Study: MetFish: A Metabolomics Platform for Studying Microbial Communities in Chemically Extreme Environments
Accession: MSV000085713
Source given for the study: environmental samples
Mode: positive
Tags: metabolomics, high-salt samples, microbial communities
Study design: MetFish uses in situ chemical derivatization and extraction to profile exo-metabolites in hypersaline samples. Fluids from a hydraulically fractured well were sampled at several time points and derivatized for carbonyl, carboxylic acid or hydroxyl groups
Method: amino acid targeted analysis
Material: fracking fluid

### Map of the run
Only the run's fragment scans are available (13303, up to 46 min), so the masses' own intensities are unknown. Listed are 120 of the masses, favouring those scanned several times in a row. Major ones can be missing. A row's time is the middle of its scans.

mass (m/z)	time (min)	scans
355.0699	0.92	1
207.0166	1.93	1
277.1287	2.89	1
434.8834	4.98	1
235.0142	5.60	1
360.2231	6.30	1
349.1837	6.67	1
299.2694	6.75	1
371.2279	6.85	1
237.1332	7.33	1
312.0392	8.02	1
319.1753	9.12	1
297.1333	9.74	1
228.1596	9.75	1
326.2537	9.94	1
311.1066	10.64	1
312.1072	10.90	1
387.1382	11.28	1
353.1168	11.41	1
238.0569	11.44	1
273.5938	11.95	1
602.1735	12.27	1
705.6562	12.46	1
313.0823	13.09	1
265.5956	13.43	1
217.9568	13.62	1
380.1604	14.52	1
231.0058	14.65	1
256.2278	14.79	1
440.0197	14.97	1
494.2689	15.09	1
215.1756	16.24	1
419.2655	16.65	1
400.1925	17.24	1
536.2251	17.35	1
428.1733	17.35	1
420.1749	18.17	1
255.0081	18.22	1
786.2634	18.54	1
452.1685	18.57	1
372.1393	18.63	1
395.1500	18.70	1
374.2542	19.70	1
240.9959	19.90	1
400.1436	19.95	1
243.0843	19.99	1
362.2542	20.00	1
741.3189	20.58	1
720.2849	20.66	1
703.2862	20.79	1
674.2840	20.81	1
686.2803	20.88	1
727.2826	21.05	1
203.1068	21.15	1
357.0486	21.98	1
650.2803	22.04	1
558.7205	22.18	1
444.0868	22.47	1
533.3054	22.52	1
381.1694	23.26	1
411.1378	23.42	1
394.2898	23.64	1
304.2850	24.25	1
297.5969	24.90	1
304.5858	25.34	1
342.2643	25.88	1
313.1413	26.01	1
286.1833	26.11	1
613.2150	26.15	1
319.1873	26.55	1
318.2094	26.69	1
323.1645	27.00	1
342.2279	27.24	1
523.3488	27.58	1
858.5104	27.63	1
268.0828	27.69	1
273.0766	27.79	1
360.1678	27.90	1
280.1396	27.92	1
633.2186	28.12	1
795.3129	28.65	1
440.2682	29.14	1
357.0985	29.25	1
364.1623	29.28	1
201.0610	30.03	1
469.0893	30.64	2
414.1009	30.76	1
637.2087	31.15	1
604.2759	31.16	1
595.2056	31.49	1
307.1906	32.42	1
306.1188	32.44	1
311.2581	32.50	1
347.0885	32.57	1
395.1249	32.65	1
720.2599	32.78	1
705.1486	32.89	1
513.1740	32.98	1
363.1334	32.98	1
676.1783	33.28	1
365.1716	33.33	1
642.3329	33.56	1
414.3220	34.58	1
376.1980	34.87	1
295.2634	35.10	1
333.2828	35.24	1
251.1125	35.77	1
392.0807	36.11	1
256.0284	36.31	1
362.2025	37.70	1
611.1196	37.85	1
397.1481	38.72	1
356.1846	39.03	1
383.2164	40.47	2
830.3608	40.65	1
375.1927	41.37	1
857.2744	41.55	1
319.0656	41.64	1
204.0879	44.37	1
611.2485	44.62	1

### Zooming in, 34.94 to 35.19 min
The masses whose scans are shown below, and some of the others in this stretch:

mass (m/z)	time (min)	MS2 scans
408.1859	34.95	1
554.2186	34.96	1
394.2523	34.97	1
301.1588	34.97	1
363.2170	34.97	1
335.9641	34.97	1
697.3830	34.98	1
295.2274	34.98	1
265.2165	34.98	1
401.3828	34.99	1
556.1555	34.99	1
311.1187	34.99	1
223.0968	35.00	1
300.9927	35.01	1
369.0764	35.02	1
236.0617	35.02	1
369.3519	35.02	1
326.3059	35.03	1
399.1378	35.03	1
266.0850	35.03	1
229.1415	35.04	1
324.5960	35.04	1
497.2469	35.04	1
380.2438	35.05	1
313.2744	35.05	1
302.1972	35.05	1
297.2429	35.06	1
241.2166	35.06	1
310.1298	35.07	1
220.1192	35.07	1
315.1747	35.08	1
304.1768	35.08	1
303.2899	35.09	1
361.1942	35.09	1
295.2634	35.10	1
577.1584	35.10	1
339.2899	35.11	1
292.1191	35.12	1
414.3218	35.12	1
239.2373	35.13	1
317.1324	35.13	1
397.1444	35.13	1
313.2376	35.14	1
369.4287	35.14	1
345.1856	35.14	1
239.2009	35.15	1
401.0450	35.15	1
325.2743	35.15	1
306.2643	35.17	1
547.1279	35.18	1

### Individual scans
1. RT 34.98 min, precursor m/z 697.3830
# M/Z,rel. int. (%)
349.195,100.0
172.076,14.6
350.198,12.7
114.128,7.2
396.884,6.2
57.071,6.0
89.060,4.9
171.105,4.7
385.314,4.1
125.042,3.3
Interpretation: Ion formula probably C38H57N4O4S2+. Another ion of the same compound would help confirm this.
Peaks:
349.195 = C19H29N2O2S+
172.076 = C11H10NO+
114.128 = C7H16N+
57.071 = C4H9+

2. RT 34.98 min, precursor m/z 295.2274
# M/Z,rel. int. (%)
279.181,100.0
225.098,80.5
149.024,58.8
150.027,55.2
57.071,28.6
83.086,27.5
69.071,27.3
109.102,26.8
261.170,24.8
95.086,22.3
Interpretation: Ion formula probably C18H31O3+. Much of the strong signal is not assigned to this ion.

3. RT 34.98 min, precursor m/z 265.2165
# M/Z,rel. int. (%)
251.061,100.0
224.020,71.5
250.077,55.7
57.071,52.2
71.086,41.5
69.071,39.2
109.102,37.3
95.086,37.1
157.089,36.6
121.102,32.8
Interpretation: Ion formula C17H29O2+; adduct and structure open.

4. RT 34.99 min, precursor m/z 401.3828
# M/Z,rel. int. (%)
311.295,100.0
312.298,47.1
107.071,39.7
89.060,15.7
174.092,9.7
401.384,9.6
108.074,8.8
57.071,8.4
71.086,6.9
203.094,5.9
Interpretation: Ion formula probably C24H50NO3+. The selected precursor is its M+1 isotope peak.

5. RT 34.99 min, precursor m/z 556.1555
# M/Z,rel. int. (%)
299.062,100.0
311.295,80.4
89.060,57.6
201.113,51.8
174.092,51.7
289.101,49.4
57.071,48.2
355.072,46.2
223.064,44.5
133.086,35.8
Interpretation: Low-mass fragments fit 89.060 C4H9O2+, 57.071 C4H9+. Often a marker: 89.060 (polyethylene glycol unit); isomers are possible. No formula scored well. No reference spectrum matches.

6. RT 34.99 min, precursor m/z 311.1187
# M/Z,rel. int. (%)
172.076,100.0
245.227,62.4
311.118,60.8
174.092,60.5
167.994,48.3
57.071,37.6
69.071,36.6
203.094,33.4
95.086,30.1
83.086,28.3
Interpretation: Low-mass fragments fit 95.086 C7H11+, 83.086 C6H11+, 69.071 C5H9+, 57.071 C4H9+. No formula scored well. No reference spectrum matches.

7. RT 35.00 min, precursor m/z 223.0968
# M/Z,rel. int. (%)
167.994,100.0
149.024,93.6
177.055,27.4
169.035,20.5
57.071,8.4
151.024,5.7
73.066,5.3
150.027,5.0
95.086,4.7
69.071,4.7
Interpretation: C12H15O4+; most likely C12H14O4 as [M+H]+. No structure assigned.
Peaks:
177.055 = C10H9O3+ (C2H6O lost)
149.024 = C8H5O3+ (C4H10O lost)
95.086 = C7H11+ (C5H4O4 lost)
73.066 = C4H9O+ (C8H6O3 lost)
69.071 = C5H9+ (C7H6O4 lost)
57.071 = C4H9+ (C8H6O4 lost)
Possible structures for C12H14O4 [M+H]+ (probability):
Diethyl phthalate, CCOC(=O)c1ccccc1C(=O)OCC, p=0.21
other, p=0.79

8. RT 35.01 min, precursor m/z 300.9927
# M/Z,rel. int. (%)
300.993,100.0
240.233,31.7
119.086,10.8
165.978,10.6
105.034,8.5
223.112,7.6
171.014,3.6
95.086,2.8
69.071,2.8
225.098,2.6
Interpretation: Ion formula probably C14H9N2S3+. The call may need more than this one scan.

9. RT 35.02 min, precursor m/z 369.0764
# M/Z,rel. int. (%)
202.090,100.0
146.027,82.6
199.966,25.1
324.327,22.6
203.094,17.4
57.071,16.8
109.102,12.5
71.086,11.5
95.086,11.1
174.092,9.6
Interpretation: Low-mass fragments fit 109.102 C8H13+, 95.086 C7H11+, 71.086 C5H11+, 57.071 C4H9+. Formula candidates: C15H17N2O7S+ 0.20. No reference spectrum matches.

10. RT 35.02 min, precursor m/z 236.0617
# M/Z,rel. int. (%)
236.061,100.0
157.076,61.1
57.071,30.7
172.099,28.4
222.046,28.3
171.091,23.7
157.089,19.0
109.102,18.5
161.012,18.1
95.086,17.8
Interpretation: No formula scored well. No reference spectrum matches.

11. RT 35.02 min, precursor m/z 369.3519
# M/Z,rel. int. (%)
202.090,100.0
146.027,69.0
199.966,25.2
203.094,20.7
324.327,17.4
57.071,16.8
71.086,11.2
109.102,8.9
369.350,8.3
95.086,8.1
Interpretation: Low-mass fragments fit 109.102 C8H13+, 95.086 C7H11+, 71.086 C5H11+, 57.071 C4H9+. No formula scored well. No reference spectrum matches.

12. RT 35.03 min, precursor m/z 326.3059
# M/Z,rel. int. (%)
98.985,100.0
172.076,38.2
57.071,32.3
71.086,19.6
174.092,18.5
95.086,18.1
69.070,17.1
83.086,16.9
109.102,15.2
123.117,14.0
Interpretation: Ion formula C20H40NO2+; adduct and structure open.

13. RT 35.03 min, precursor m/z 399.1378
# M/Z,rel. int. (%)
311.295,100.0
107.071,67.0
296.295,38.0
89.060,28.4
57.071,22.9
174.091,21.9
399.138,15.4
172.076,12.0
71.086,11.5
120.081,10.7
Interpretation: Low-mass fragments fit 120.081 C8H10N+, 107.071 C4H11O3+, 89.060 C4H9O2+, 71.086 C5H11+, 57.071 C4H9+. Often a marker: 89.060 (polyethylene glycol unit); isomers are possible. No formula scored well. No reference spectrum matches.

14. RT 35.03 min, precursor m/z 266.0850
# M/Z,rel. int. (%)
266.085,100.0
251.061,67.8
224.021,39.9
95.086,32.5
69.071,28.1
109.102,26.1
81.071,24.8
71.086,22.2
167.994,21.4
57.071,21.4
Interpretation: Ion formula probably C13H16NO3S+. The call may need more than this one scan.
Peaks:
266.085 = C13H16NO3S+ precursor
109.102 = C8H13+ (C5H3NO3S lost)
95.086 = C7H11+ (C6H5NO3S lost)
81.071 = C6H9+ (C7H7NO3S lost)
71.086 = C5H11+ (C8H5NO3S lost)
69.071 = C5H9+ (C8H7NO3S lost)
57.071 = C4H9+

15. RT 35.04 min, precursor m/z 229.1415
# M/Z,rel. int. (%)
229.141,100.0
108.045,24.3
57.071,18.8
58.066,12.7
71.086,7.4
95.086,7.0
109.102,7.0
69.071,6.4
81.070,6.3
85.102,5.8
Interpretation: Ion formula probably C10H22NaO4+. The call may need more than this one scan.
Peaks:
229.141 = C10H22NaO4+ precursor
109.102 = C8H13+
95.086 = C7H11+
85.102 = C6H13+ (C4H9NaO4 lost)
81.070 = C6H9+
71.086 = C5H11+ (C5H11NaO4 lost)
69.071 = C5H9+
57.071 = C4H9+ (C6H13NaO4 lost)

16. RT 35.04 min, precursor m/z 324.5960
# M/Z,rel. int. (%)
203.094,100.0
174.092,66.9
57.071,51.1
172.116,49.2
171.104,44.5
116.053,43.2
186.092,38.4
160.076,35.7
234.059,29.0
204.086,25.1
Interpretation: Low-mass fragments fit 57.071 C4H9+. No formula scored well. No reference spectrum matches.

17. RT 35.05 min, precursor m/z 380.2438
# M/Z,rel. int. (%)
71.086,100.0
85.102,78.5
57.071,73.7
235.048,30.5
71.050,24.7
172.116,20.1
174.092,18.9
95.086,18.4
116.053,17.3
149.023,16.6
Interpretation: Ion formula probably C21H34NO5+.
Peaks:
149.023 = C8H5O3+
95.086 = C7H11+
85.102 = C6H13+
71.086 = C5H11+
71.050 = C4H7O+
57.071 = C4H9+

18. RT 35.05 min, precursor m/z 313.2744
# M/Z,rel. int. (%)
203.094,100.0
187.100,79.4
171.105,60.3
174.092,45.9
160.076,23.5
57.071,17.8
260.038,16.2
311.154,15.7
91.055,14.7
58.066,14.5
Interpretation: Ion formula probably C19H37O3+. Another ion of the same compound would help confirm this.

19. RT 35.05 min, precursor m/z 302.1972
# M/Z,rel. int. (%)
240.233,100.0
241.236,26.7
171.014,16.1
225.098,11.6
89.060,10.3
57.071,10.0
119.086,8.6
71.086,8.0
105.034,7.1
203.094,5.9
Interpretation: Low-mass fragments fit 89.060 C4H9O2+, 71.086 C5H11+, 57.071 C4H9+. No formula scored well. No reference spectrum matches.

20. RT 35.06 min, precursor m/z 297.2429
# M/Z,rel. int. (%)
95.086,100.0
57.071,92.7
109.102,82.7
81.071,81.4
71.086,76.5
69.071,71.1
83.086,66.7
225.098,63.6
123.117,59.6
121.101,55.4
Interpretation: Ion formula C18H33O3+; adduct and structure open.
Peaks:
123.117 = C9H15+ (C9H18O3 lost)
121.101 = C9H13+ (C9H20O3 lost)
109.102 = C8H13+ (C10H20O3 lost)
95.086 = C7H11+
83.086 = C6H11+
81.071 = C6H9+
71.086 = C5H11+
69.071 = C5H9+
57.071 = C4H9+

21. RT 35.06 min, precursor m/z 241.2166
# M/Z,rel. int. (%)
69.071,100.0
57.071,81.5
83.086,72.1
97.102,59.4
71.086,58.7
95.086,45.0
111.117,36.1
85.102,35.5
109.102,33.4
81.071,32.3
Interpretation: Ion formula C15H29O2+; adduct and structure open.
Peaks:
111.117 = C8H15+ (C7H14O2 lost)
109.102 = C8H13+ (C7H16O2 lost)
97.102 = C7H13+ (C8H16O2 lost)
95.086 = C7H11+ (C8H18O2 lost)
85.102 = C6H13+ (C9H16O2 lost)
83.086 = C6H11+ (C9H18O2 lost)
81.071 = C6H9+ (C9H20O2 lost)
71.086 = C5H11+ (C10H18O2 lost)
69.071 = C5H9+ (C10H20O2 lost)
57.071 = C4H9+ (C11H20O2 lost)

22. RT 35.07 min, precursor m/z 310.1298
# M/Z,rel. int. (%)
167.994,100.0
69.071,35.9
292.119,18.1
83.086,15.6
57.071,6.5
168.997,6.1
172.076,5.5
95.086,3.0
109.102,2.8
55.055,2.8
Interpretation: C16H24NOS2+; most likely C16H23NOS2 as [M+H]+. No structure assigned.
Peaks:
292.119 = C16H22NS2+ (H2O lost)
172.076 = C11H10NO+
167.994 = C7H6NS2+ (C9H18O lost)
83.086 = C6H11+
69.071 = C5H9+
57.071 = C4H9+

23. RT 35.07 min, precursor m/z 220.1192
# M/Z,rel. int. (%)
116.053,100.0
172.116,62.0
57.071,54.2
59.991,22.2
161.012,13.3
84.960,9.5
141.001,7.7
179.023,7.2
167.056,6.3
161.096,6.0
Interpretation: C10H22NS2+; most likely C10H21NS2 as [M+H]+. No structure assigned.
Peaks:
172.116 = C9H18NS+ (CH4S lost)
116.053 = C5H10NS+ (C5H12S lost)
59.991 = CH2NS+ (C9H20S lost)
57.071 = C4H9+ (C6H13NS2 lost)
Possible structures for C10H21NS2 [M+H]+ (probability):
methyl N,N-dibutylcarbamodithioate, CCCCN(CCCC)C(=S)SC (in silico), p=0.18
methyl N,N-bis(2-methylpropyl)carbamodithioate, CSC(=S)N(CC(C)C)CC(C)C, p=0.13
other, p=0.69

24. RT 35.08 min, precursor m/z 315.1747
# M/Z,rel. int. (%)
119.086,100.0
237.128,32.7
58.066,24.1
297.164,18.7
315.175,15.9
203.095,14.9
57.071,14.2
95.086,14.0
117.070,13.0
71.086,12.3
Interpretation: Losses from the precursor: H2O to 297.164, C6H6 to 237.128. Low-mass fragments fit 119.086 C9H11+, 117.070 C9H9+, 95.086 C7H11+, 71.086 C5H11+, 58.066 C3H8N+, 57.071 C4H9+. Formula candidates: C15H27N2O3S+ 0.13. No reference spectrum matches.

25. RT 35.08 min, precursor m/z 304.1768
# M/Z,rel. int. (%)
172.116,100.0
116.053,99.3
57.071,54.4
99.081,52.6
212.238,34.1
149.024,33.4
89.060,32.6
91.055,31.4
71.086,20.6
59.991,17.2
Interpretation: C15H30NOS2+; most likely C15H29NOS2 as [M+H]+. No structure assigned. A better scan would help confirm this.
Peaks:
212.238 = C14H30N+ (COS2 lost)
172.116 = C9H18NS+ (C6H12OS lost)
116.053 = C5H10NS+ (C10H20OS lost)
99.081 = C6H11O+
91.055 = C7H7+
71.086 = C5H11+
59.991 = CH2NS+
57.071 = C4H9+

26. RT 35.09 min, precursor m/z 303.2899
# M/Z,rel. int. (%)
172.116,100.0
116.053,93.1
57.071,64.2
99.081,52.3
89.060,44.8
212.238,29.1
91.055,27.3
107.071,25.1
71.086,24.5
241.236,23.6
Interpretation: Ion formula C18H39O3+; adduct and structure open. Another ion of the same compound would help confirm this.

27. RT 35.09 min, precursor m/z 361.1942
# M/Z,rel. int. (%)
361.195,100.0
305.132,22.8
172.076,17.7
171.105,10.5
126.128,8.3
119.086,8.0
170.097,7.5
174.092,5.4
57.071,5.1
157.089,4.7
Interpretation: Losses from the precursor: C4H8 to 305.132. Low-mass fragments fit 126.128 C8H16N+, 119.086 C9H11+, 57.071 C4H9+. No formula scored well. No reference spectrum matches.

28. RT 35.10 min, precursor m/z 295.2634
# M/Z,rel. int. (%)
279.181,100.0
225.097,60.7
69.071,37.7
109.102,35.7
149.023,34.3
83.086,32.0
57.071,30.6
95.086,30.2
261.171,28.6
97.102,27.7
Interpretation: Ion formula C19H35O2+; adduct and structure open.
Peaks:
109.102 = C8H13+ (C11H22O2 lost)
97.102 = C7H13+ (C12H22O2 lost)
95.086 = C7H11+
83.086 = C6H11+
69.071 = C5H9+
57.071 = C4H9+

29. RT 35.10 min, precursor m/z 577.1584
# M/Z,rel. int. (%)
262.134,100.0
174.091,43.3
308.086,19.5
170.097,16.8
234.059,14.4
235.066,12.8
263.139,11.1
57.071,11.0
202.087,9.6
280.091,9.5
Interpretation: Low-mass fragments fit 57.071 C4H9+. No formula scored well. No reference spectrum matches.

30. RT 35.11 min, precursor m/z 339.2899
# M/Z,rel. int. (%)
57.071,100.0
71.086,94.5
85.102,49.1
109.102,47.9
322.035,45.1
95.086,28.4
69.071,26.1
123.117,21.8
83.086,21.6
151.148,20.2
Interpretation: Ion formula C21H39O3+; adduct and structure open.
Peaks:
151.148 = C11H19+ (C10H20O3 lost)
123.117 = C9H15+
109.102 = C8H13+
95.086 = C7H11+
85.102 = C6H13+
83.086 = C6H11+
71.086 = C5H11+
69.071 = C5H9+
57.071 = C4H9+

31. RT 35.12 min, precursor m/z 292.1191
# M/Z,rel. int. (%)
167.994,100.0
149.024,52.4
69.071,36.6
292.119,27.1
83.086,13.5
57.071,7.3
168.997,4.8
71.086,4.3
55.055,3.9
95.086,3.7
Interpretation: Elutes with scan 22, and the two masses fit one molecule, C16H23NOS2, as [M+H]+ there and [M+H-H2O]+ here. The ion is then C16H22NS2+.
Peaks:
292.119 = C16H22NS2+ precursor
167.994 = C7H6NS2+ (C9H16 lost)
83.086 = C6H11+
71.086 = C5H11+
69.071 = C5H9+
57.071 = C4H9+

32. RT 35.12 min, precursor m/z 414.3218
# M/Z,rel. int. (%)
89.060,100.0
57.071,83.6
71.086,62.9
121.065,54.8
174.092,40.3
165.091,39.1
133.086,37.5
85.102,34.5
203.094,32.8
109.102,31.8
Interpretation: Ion formula C23H44NO5+; adduct and structure open.
Peaks:
165.091 = C10H13O2+
121.065 = C8H9O+
109.102 = C8H13+
85.102 = C6H13+
71.086 = C5H11+
57.071 = C4H9+

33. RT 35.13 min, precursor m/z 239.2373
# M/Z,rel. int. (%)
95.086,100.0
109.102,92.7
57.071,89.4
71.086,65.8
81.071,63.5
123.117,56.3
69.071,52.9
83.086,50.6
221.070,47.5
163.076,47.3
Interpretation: Ion formula C16H31O+; adduct and structure open.
Peaks:
123.117 = C9H15+ (C7H16O lost)
109.102 = C8H13+ (C8H18O lost)
95.086 = C7H11+ (C9H20O lost)
83.086 = C6H11+ (C10H20O lost)
81.071 = C6H9+ (C10H22O lost)
71.086 = C5H11+ (C11H20O lost)
69.071 = C5H9+ (C11H22O lost)
57.071 = C4H9+ (C12H22O lost)

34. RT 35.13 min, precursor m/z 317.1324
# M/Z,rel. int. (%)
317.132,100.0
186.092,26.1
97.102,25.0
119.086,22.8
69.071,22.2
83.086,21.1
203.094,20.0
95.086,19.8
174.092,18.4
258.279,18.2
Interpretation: Ion formula probably C17H21N2O2S+. The call may need more than this one scan.
Peaks:
317.132 = C17H21N2O2S+ precursor
186.092 = C12H12NO+ (C5H9NOS lost)
119.086 = C9H11+ (C8H10N2O2S lost)
97.102 = C7H13+
95.086 = C7H11+
83.086 = C6H11+
69.071 = C5H9+

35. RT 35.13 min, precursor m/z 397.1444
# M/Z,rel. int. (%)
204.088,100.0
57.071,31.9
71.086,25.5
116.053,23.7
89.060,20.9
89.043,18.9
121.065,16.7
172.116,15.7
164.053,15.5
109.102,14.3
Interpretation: Low-mass fragments fit 121.065 C8H9O+, 109.102 C8H13+, 89.060 C4H9O2+, 71.086 C5H11+, 57.071 C4H9+. Often a marker: 89.060 (polyethylene glycol unit); isomers are possible. Formula candidates: C18H25N2O6S+ 0.11. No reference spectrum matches.

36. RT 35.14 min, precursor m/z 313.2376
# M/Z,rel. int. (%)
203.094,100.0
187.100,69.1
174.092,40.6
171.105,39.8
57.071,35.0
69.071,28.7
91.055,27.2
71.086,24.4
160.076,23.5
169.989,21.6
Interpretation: Ion formula probably C18H33O4+.

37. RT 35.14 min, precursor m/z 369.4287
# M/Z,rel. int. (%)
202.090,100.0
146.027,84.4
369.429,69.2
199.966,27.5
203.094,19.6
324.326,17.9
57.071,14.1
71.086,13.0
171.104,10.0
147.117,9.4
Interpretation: Low-mass fragments fit 147.117 C11H15+, 71.086 C5H11+, 57.071 C4H9+. No formula scored well. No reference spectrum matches.

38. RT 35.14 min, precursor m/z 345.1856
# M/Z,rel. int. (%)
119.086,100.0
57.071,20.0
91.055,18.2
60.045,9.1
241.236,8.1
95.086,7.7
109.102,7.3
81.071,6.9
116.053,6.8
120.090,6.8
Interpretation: Low-mass fragments fit 119.086 C9H11+, 109.102 C8H13+, 95.086 C7H11+, 91.055 C7H7+, 81.071 C6H9+, 60.045 C2H6NO+, 57.071 C4H9+. Often a marker: 91.055 (benzyl or tropylium); isomers are possible. Formula candidates: C16H29N2O4S+ 0.09. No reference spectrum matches.

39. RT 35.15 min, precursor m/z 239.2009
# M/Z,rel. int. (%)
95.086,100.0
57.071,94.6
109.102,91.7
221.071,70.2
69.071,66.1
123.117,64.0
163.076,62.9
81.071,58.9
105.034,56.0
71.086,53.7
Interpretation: C15H27O2+; most likely C15H26O2 as [M+H]+. No structure assigned.
Peaks:
123.117 = C9H15+ (C6H12O2 lost)
109.102 = C8H13+ (C7H14O2 lost)
95.086 = C7H11+ (C8H16O2 lost)
81.071 = C6H9+ (C9H18O2 lost)
71.086 = C5H11+ (C10H16O2 lost)
69.071 = C5H9+ (C10H18O2 lost)
57.071 = C4H9+ (C11H18O2 lost)

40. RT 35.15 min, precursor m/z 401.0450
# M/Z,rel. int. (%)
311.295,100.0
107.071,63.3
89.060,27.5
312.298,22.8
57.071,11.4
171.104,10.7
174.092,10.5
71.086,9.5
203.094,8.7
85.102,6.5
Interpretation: Ion formula probably C19H17N2O2S3+. A better scan would help confirm this. Much of the strong signal is not assigned to this ion.

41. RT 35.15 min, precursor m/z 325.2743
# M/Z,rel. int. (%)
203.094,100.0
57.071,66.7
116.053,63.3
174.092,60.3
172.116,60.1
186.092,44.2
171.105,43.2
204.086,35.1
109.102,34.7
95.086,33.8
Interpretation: C20H37O3+; most likely C20H36O3 as [M+H]+. No structure assigned.

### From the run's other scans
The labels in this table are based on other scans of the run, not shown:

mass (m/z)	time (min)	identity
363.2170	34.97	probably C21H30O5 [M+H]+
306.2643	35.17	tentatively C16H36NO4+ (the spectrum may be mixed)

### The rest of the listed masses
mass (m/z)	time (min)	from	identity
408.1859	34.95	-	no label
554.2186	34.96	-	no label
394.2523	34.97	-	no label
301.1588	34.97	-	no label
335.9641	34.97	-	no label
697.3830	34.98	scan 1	tentatively C38H57N4O4S2+
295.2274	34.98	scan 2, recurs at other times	tentatively C18H31O3+ (the spectrum may be mixed) (perhaps background, or a peak's tail)
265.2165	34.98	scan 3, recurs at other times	probably C17H29O2+ (perhaps background, or a peak's tail)
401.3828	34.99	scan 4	perhaps an isotope peak of C24H50NO3+
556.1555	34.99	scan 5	no label
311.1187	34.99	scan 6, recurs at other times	no label (perhaps background, or a peak's tail)
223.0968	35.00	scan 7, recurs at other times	probably C12H14O4 [M+H]+ (perhaps background, or a peak's tail)
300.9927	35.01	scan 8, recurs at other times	tentatively C14H9N2S3+ (perhaps background, or a peak's tail)
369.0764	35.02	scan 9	no label
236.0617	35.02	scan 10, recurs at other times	no label (perhaps background, or a peak's tail)
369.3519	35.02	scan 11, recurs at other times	no label (perhaps background, or a peak's tail)
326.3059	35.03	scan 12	probably C20H40NO2+
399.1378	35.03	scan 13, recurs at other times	no label (perhaps background, or a peak's tail)
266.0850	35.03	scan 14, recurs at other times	tentatively C13H16NO3S+ (perhaps background, or a peak's tail)
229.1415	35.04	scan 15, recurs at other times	tentatively C10H22NaO4+ (perhaps background, or a peak's tail)
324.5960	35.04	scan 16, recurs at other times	no label (perhaps background, or a peak's tail)
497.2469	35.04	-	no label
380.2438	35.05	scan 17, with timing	probably [M+NH4]+ of the molecule that gives 363.2170 (C21H30O5)
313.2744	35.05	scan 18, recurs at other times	tentatively C19H37O3+ (perhaps background, or a peak's tail)
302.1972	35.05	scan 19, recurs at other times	no label (perhaps background, or a peak's tail)
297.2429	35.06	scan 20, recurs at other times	C18H33O3+ (perhaps background, or a peak's tail)
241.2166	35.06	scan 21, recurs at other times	C15H29O2+ (perhaps background, or a peak's tail)
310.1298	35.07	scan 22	probably C16H23NOS2 [M+H]+
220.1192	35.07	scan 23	probably C10H21NS2 [M+H]+
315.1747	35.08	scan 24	no label
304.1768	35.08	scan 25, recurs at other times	probably C15H29NOS2 [M+H]+ (perhaps background, or a peak's tail)
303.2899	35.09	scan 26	probably C18H39O3+
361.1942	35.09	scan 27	no label
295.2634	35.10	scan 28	C19H35O2+
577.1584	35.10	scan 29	no label
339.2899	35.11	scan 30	C21H39O3+
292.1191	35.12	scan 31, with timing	probably [M+H-H2O]+ of the molecule that gives 310.1298 (C16H23NOS2)
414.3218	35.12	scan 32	C23H44NO5+
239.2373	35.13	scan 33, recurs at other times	C16H31O+ (perhaps background, or a peak's tail)
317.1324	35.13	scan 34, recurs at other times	tentatively C17H21N2O2S+ (perhaps background, or a peak's tail)
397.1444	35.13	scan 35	no label
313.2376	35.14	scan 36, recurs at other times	tentatively C18H33O4+ (perhaps background, or a peak's tail)
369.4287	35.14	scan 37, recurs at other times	no label (perhaps background, or a peak's tail)
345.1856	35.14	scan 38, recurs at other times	no label (perhaps background, or a peak's tail)
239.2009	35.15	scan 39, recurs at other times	probably C15H26O2 [M+H]+ (perhaps background, or a peak's tail)
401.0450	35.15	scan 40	tentatively C19H17N2O2S3+ (the spectrum may be mixed)
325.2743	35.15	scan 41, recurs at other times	probably C20H36O3 [M+H]+ (perhaps background, or a peak's tail)
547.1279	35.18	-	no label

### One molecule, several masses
- At 34.97 min, 2 masses probably come from one molecule, C21H30O5: 363.2170 [M+H]+ and 380.2438 [M+NH4]+.
- At 35.07 min, 2 masses probably come from one molecule, C16H23NOS2: 310.1298 [M+H]+ and 292.1191 [M+H-H2O]+.